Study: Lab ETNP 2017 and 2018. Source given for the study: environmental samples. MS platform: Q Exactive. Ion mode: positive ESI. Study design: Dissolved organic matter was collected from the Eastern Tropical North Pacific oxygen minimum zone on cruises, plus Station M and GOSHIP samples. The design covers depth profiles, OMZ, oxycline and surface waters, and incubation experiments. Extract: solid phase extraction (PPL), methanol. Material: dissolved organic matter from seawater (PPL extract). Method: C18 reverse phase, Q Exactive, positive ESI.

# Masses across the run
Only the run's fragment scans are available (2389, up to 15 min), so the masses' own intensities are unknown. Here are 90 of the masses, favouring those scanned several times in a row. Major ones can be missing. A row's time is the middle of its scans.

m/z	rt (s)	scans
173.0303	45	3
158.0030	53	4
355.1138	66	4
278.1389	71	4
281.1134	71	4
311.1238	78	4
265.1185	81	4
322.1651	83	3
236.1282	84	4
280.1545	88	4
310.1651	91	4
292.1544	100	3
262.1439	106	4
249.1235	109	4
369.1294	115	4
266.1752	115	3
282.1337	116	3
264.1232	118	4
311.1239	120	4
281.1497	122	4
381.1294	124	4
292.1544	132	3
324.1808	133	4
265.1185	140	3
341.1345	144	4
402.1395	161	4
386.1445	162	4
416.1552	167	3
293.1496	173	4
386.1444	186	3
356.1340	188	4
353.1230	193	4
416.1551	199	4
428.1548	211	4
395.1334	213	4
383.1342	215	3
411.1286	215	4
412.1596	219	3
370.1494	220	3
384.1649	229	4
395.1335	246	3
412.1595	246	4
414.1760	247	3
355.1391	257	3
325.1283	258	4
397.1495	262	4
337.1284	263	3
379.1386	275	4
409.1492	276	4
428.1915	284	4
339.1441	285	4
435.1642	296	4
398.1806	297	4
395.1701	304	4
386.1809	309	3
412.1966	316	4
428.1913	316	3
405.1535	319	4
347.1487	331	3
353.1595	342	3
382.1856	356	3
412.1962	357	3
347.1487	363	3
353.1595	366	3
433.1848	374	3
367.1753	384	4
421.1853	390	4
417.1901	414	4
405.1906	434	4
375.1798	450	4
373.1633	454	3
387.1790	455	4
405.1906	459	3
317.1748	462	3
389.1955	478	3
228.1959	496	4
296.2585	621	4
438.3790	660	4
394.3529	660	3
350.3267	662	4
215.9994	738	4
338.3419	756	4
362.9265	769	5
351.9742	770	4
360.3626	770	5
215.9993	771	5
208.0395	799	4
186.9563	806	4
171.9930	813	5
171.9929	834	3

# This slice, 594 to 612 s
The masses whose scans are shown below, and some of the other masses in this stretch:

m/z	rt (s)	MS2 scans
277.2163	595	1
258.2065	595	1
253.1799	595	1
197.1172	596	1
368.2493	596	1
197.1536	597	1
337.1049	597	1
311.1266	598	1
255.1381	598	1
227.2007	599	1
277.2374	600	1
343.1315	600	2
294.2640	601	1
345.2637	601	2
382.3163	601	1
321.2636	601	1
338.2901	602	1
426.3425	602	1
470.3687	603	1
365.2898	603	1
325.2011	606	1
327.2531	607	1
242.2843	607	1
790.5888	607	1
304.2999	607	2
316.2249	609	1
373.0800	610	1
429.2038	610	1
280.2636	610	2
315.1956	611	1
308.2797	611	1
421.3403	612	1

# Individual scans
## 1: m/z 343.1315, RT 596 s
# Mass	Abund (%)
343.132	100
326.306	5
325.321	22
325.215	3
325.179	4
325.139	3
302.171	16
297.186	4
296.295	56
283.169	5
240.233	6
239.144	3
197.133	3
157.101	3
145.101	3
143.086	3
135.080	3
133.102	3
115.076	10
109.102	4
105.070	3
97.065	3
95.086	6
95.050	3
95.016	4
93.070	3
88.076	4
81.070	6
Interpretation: Small ions: 157.101 C12H13+, 145.101 C11H13+, 133.102 C10H13+, 115.076 C6H11O2+, 109.102 C8H13+, 105.070 C8H9+, 97.065 C6H9O+, 95.086 C7H11+, 95.050 C6H7O+, 93.070 C7H9+, 88.076 C4H10NO+, 81.070 C6H9+.

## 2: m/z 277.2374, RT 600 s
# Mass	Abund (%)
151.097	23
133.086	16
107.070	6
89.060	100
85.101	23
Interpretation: The ion is C15H33O4+. (p = 1.00). Likely class: Organooxygen compounds.
Peak formulas, by exact mass:
  85.101 C6H13+ loss of C9H20O4
  107.070 C4H11O3+ loss of C11H22O
  151.097 C6H15O4+ loss of C9H18

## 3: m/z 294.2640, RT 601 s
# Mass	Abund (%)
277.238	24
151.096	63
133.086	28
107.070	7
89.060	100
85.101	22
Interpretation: C15H36NO4+; most likely C15H32O4 as [M+NH4]+. No structure assigned. (p = 0.99).
Peak formulas, by exact mass:
  85.101 C6H13+
  107.070 C4H11O3+ loss of C11H25NO
  151.096 C6H15O4+ loss of C9H21N
  277.238 C15H33O4+ loss of NH3
Structure candidates for C15H32O4 [M+NH4]+, most likely first:
  2-[2-(2-nonoxyethoxy)ethoxy]ethanol, CCCCCCCCCOCCOCCOCCO (0.45)
  2-[2-[2-(7-methyloctoxy)ethoxy]ethoxy]ethanol, CC(C)CCCCCCOCCOCCOCCO (0.04)
  not listed (0.51)

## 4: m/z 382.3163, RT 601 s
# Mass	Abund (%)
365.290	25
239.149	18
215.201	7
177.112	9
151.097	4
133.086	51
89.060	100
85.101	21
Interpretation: C19H44NO6+; most likely C19H40O6 as [M+NH4]+. No structure assigned. (p = 1.00). Likely class: Organooxygen compounds.
Peak formulas, by exact mass:
  85.101 C6H13+
  89.060 C4H9O2+
  133.086 C6H13O3+
  151.097 C6H15O4+
  177.112 C8H17O4+
  239.149 C10H23O6+ loss of C9H21N
  365.290 C19H41O6+ loss of NH3

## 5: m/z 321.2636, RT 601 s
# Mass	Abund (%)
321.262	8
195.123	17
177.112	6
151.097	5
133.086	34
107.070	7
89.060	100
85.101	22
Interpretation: The ion is C17H37O5+. (p = 1.00).
Peak formulas, by exact mass:
  85.101 C6H13+
  107.070 C4H11O3+
  151.097 C6H15O4+ loss of C11H22O
  195.123 C8H19O5+ loss of C9H18
  321.262 C17H37O5+ precursor

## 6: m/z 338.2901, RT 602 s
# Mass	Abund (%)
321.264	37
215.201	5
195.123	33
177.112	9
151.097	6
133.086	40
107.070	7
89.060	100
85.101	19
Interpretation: C17H40NO5+; most likely C17H36O5 as [M+NH4]+. No structure assigned. (p = 1.00).
Peak formulas, by exact mass:
  85.101 C6H13+
  107.070 C4H11O3+
  151.097 C6H15O4+ loss of C11H25NO
  195.123 C8H19O5+ loss of C9H21N
  321.264 C17H37O5+ loss of NH3
Structure candidates for C17H36O5 [M+NH4]+, most likely first:
  2-[2-[2-(2-nonoxyethoxy)ethoxy]ethoxy]ethanol, CCCCCCCCCOCCOCCOCCOCCO (0.34)
  2-[2-[2-[2-(7-methyloctoxy)ethoxy]ethoxy]ethoxy]ethanol, CC(C)CCCCCCOCCOCCOCCOCCO (0.06)
  not listed (0.60)

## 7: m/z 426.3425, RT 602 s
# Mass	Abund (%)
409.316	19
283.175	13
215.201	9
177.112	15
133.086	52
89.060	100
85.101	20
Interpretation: [M+NH4]+ of C21H44O7; best candidate, uncertain: CCCCCCCCCOCCOCCOCCOCCOCCOCCO. (p = 0.66).
Peak formulas, by exact mass:
  85.101 C6H13+
  89.060 C4H9O2+
  133.086 C6H13O3+
  177.112 C8H17O4+
  215.201 C13H27O2+
  283.175 C12H27O7+ loss of C9H21N
  409.316 C21H45O7+ loss of NH3
Structure candidates for C21H44O7 [M+NH4]+, most likely first:
  CCCCCCCCCOCCOCCOCCOCCOCCOCCO (0.66)
  not listed (0.34)

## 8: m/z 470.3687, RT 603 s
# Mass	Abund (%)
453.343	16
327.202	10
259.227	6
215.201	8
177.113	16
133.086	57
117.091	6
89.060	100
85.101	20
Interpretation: [M+NH4]+ of C23H48O8; best candidate, uncertain: CCCCCCCCCOCCOCCOCCOCCOCCOCCOCCO. (p = 0.62).
Peak formulas, by exact mass:
  85.101 C6H13+
  89.060 C4H9O2+
  117.091 C6H13O2+
  133.086 C6H13O3+
  177.113 C8H17O4+
  215.201 C13H27O2+
  327.202 C14H31O8+ loss of C9H21N
  453.343 C23H49O8+ loss of NH3
Structure candidates for C23H48O8 [M+NH4]+, most likely first:
  CCCCCCCCCOCCOCCOCCOCCOCCOCCOCCO (0.62)
  not listed (0.38)

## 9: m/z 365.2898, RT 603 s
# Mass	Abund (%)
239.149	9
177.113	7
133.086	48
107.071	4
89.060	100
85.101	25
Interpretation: Comes out with scan 4, and together they fit one molecule, C19H40O6, as [M+NH4]+ there and [M+H]+ here. So this ion is probably C19H41O6+.
Peak formulas, by exact mass:
  85.101 C6H13+
  89.060 C4H9O2+
  107.071 C4H11O3+
  133.086 C6H13O3+
  177.113 C8H17O4+ loss of C11H24O2
  239.149 C10H23O6+ loss of C9H18
Structure candidates for C19H40O6 [M+H]+, most likely first:
  3,6,9,12,15-Pentaoxatetracosan-1-ol, CCCCCCCCCOCCOCCOCCOCCOCCO (0.44)
  CCCCCC(C)CCOCCOCCOCCOCCOCCO (0.06)
  CCCCCCC(C)COCCOCCOCCOCCOCCO (0.04)
  CC(C)CCCCCCOCCOCCOCCOCCOCCO (0.04)
  CCC(C)CCCCCOCCOCCOCCOCCOCCO (0.03)
  not listed (0.39)

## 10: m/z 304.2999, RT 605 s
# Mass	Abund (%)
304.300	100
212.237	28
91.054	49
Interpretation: [M]+ of C21H38N: Benzododecinium, CCCCCCCCCCCC[N+](C)(C)Cc1ccccc1, or an isomer much like it. (p = 0.97).
Peak formulas, by exact mass:
  91.054 C7H7+
  212.237 C14H30N+ loss of C7H8
  304.300 C21H38N+ precursor

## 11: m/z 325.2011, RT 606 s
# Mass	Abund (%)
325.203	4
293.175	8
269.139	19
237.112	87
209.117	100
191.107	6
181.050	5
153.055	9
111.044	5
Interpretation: C18H29O5+; most likely C18H28O5 as [M+H]+. No structure assigned. (p = 0.84).
Peak formulas, by exact mass:
  111.044 C6H7O2+
  153.055 C8H9O3+ loss of C10H20O2
  181.050 C9H9O4+ loss of C9H20O
  191.107 C12H15O2+ loss of C6H14O3
  209.117 C12H17O3+ loss of C6H12O2
  237.112 C13H17O4+ loss of C5H12O
  269.139 C14H21O5+ loss of C4H8
  293.175 C17H25O4+ loss of CH4O
  325.203 C18H29O5+ precursor

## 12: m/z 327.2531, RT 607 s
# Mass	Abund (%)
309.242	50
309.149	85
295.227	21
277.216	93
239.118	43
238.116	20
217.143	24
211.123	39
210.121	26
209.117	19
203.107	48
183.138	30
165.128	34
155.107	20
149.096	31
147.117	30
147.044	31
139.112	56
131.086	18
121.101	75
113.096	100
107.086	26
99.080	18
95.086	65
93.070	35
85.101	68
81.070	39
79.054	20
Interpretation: C19H35O4+; most likely C19H34O4 as [M+H]+. No structure assigned. (p = 0.77).
Peak formulas, by exact mass:
  79.054 C6H7+
  81.070 C6H9+
  85.101 C6H13+
  93.070 C7H9+
  95.086 C7H11+
  99.080 C6H11O+
  107.086 C8H11+
  113.096 C7H13O+
  121.101 C9H13+
  131.086 C10H11+
  139.112 C9H15O+ loss of C10H20O3
  147.117 C11H15+
  149.096 C10H13O+
  155.107 C9H15O2+ loss of C10H20O2
  165.128 C11H17O+ loss of C8H18O3
  183.138 C11H19O2+ loss of C8H16O2
  217.143 C11H21O4+ loss of C8H14
  277.216 C18H29O2+
  295.227 C18H31O3+ loss of CH4O
  309.242 C19H33O3+ loss of H2O

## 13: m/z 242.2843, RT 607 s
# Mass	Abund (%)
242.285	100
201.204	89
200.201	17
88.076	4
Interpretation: The ion is C16H36N+. Some main peaks are unassigned, so the spectrum may be mixed.

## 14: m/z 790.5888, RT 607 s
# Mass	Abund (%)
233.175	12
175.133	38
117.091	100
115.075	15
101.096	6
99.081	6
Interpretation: [M+NH4]+ of C39H80O14, probably CC(O)COC(C)COC(C)COC(C)COC(C)COC(C)COC(C)COC(C)COC(C)COC(C)COC(C)COC(C)COC(C)CO. (p = 0.76).
Peak formulas, by exact mass:
  99.081 C6H11O+
  101.096 C6H13O+
  115.075 C6H11O2+
  117.091 C6H13O2+
  175.133 C9H19O3+
  233.175 C12H25O4+
Structure candidates for C39H80O14 [M+NH4]+, most likely first:
  CC(O)COC(C)COC(C)COC(C)COC(C)COC(C)COC(C)COC(C)COC(C)COC(C)COC(C)COC(C)COC(C)CO (0.76)
  not listed (0.24)

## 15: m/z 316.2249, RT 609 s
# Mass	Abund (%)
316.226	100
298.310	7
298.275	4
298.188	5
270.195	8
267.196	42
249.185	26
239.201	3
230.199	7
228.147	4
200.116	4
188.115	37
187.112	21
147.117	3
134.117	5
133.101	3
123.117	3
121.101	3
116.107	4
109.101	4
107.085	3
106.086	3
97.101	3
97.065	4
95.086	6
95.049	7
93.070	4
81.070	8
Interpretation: The ion is C18H31NNaO2+. This ion alone may not settle the call. (p = 0.94).
Peak formulas, by exact mass:
  81.070 C6H9+
  93.070 C7H9+
  95.049 C6H7O+
  95.086 C7H11+
  97.065 C6H9O+
  97.101 C7H13+
  106.086 C4H12NO2+
  107.085 C8H11+
  109.101 C8H13+
  116.107 C6H14NO+
  121.101 C9H13+ loss of C9H18NNaO2
  123.117 C9H15+ loss of C9H16NNaO2
  133.101 C10H13+ loss of C8H18NNaO2
  134.117 C6H16NO2+ loss of C12H15Na
  147.117 C11H15+ loss of C7H16NNaO2
  239.201 C15H27O2+ loss of C3H4NNa
  249.185 C16H25O2+ loss of C2H6NNa
  270.195 C17H27NaO+•
  316.226 C18H31NNaO2+ precursor

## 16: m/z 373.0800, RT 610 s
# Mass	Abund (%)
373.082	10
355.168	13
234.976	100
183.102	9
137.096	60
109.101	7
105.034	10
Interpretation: Candidate ion formulas, none certain: C15H18ClN2O7+, score 0.30. Small ions: 137.096 C9H13O+, 109.101 C8H13+.

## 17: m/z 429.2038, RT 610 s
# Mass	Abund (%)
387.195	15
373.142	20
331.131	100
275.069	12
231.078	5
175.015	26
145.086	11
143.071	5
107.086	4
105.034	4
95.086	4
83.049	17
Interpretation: Ion formula probably C23H34KO5+. This ion alone may not settle the call. (p = 0.62).
Peak formulas, by exact mass:
  83.049 C5H7O+
  95.086 C7H11+
  105.034 C7H5O+
  107.086 C8H11+
  143.071 C7H11O3+
  145.086 C7H13O3+
  175.015 C8H8KO2+
  231.078 C12H16KO2+ loss of C11H18O3
  275.069 C13H16KO4+ loss of C10H18O
  331.131 C17H24KO4+ loss of C6H10O
  373.142 C19H26KO5+ loss of C4H8

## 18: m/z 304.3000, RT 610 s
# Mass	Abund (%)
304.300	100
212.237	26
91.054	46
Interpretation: [M]+ of C21H38N: Benzododecinium, CCCCCCCCCCCC[N+](C)(C)Cc1ccccc1, or an isomer much like it. (p = 0.97). Likely class: Benzene and substituted derivatives.
Peak formulas, by exact mass:
  91.054 C7H7+
  212.237 C14H30N+ loss of C7H8
  304.300 C21H38N+ precursor

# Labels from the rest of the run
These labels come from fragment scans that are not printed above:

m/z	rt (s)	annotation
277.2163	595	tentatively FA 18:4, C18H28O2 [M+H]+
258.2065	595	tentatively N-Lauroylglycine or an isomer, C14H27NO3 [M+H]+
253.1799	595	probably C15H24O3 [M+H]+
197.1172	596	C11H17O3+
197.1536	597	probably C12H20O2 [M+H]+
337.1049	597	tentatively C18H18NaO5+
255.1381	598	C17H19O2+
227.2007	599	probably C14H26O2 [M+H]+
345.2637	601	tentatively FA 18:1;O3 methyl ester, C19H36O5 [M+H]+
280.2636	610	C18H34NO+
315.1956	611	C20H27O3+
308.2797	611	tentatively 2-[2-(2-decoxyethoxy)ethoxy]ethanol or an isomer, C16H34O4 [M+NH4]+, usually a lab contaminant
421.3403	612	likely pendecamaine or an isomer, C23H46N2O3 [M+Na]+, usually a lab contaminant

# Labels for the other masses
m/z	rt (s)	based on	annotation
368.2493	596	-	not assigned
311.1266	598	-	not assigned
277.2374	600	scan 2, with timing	probably [M+H]+ of the molecule that gives 294.2640 (C15H32O4), in a PEG-type series, so probably a contaminant
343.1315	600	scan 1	not assigned
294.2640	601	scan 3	probably C15H32O4 [M+NH4]+, in a PEG-type series, so probably a contaminant
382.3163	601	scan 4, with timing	probably [M+NH4]+ of the molecule that gives 365.2898 (C19H40O6)
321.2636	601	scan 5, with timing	probably [M+H]+ of the molecule that gives 338.2901 (C17H36O5), in a PEG-type series, so probably a contaminant
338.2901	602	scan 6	probably C17H36O5 [M+NH4]+, in a PEG-type series, so probably a contaminant
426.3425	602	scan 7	tentatively CCCCCCCCCOCCOCCOCCOCCOCCOCCO, C21H44O7 [M+NH4]+, usually a lab contaminant
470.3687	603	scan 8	tentatively CCCCCCCCCOCCOCCOCCOCCOCCOCCOCCO, C23H48O8 [M+NH4]+, usually a lab contaminant
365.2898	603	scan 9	probably C19H40O6 [M+H]+
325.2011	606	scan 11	probably C18H28O5 [M+H]+
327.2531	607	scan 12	probably C19H34O4 [M+H]+
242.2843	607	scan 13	probably C16H36N+ (the spectrum may be mixed)
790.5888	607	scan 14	likely CC(O)COC(C)COC(C)COC(C)COC(C)COC(C)COC(C)COC(C)COC(C)COC(C)COC(C)COC(C)COC(C)CO, C39H80O14 [M+NH4]+, usually a lab contaminant
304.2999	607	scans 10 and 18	Benzododecinium or an isomer, C21H38N [M]+, usually a lab contaminant
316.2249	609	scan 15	probably C18H31NNaO2+
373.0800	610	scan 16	not assigned
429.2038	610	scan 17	tentatively C23H34KO5+

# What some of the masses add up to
- At 601 s, 2 masses probably come from one molecule, C15H32O4, in a PEG-type series, so probably a contaminant: 294.2640 [M+NH4]+ and 277.2374 [M+H]+.
- At 602 s, 2 masses probably come from one molecule, C17H36O5, in a PEG-type series, so probably a contaminant: 338.2901 [M+NH4]+ and 321.2636 [M+H]+.
- At 603 s, 2 masses probably come from one molecule, C19H40O6: 365.2898 [M+H]+ and 382.3163 [M+NH4]+.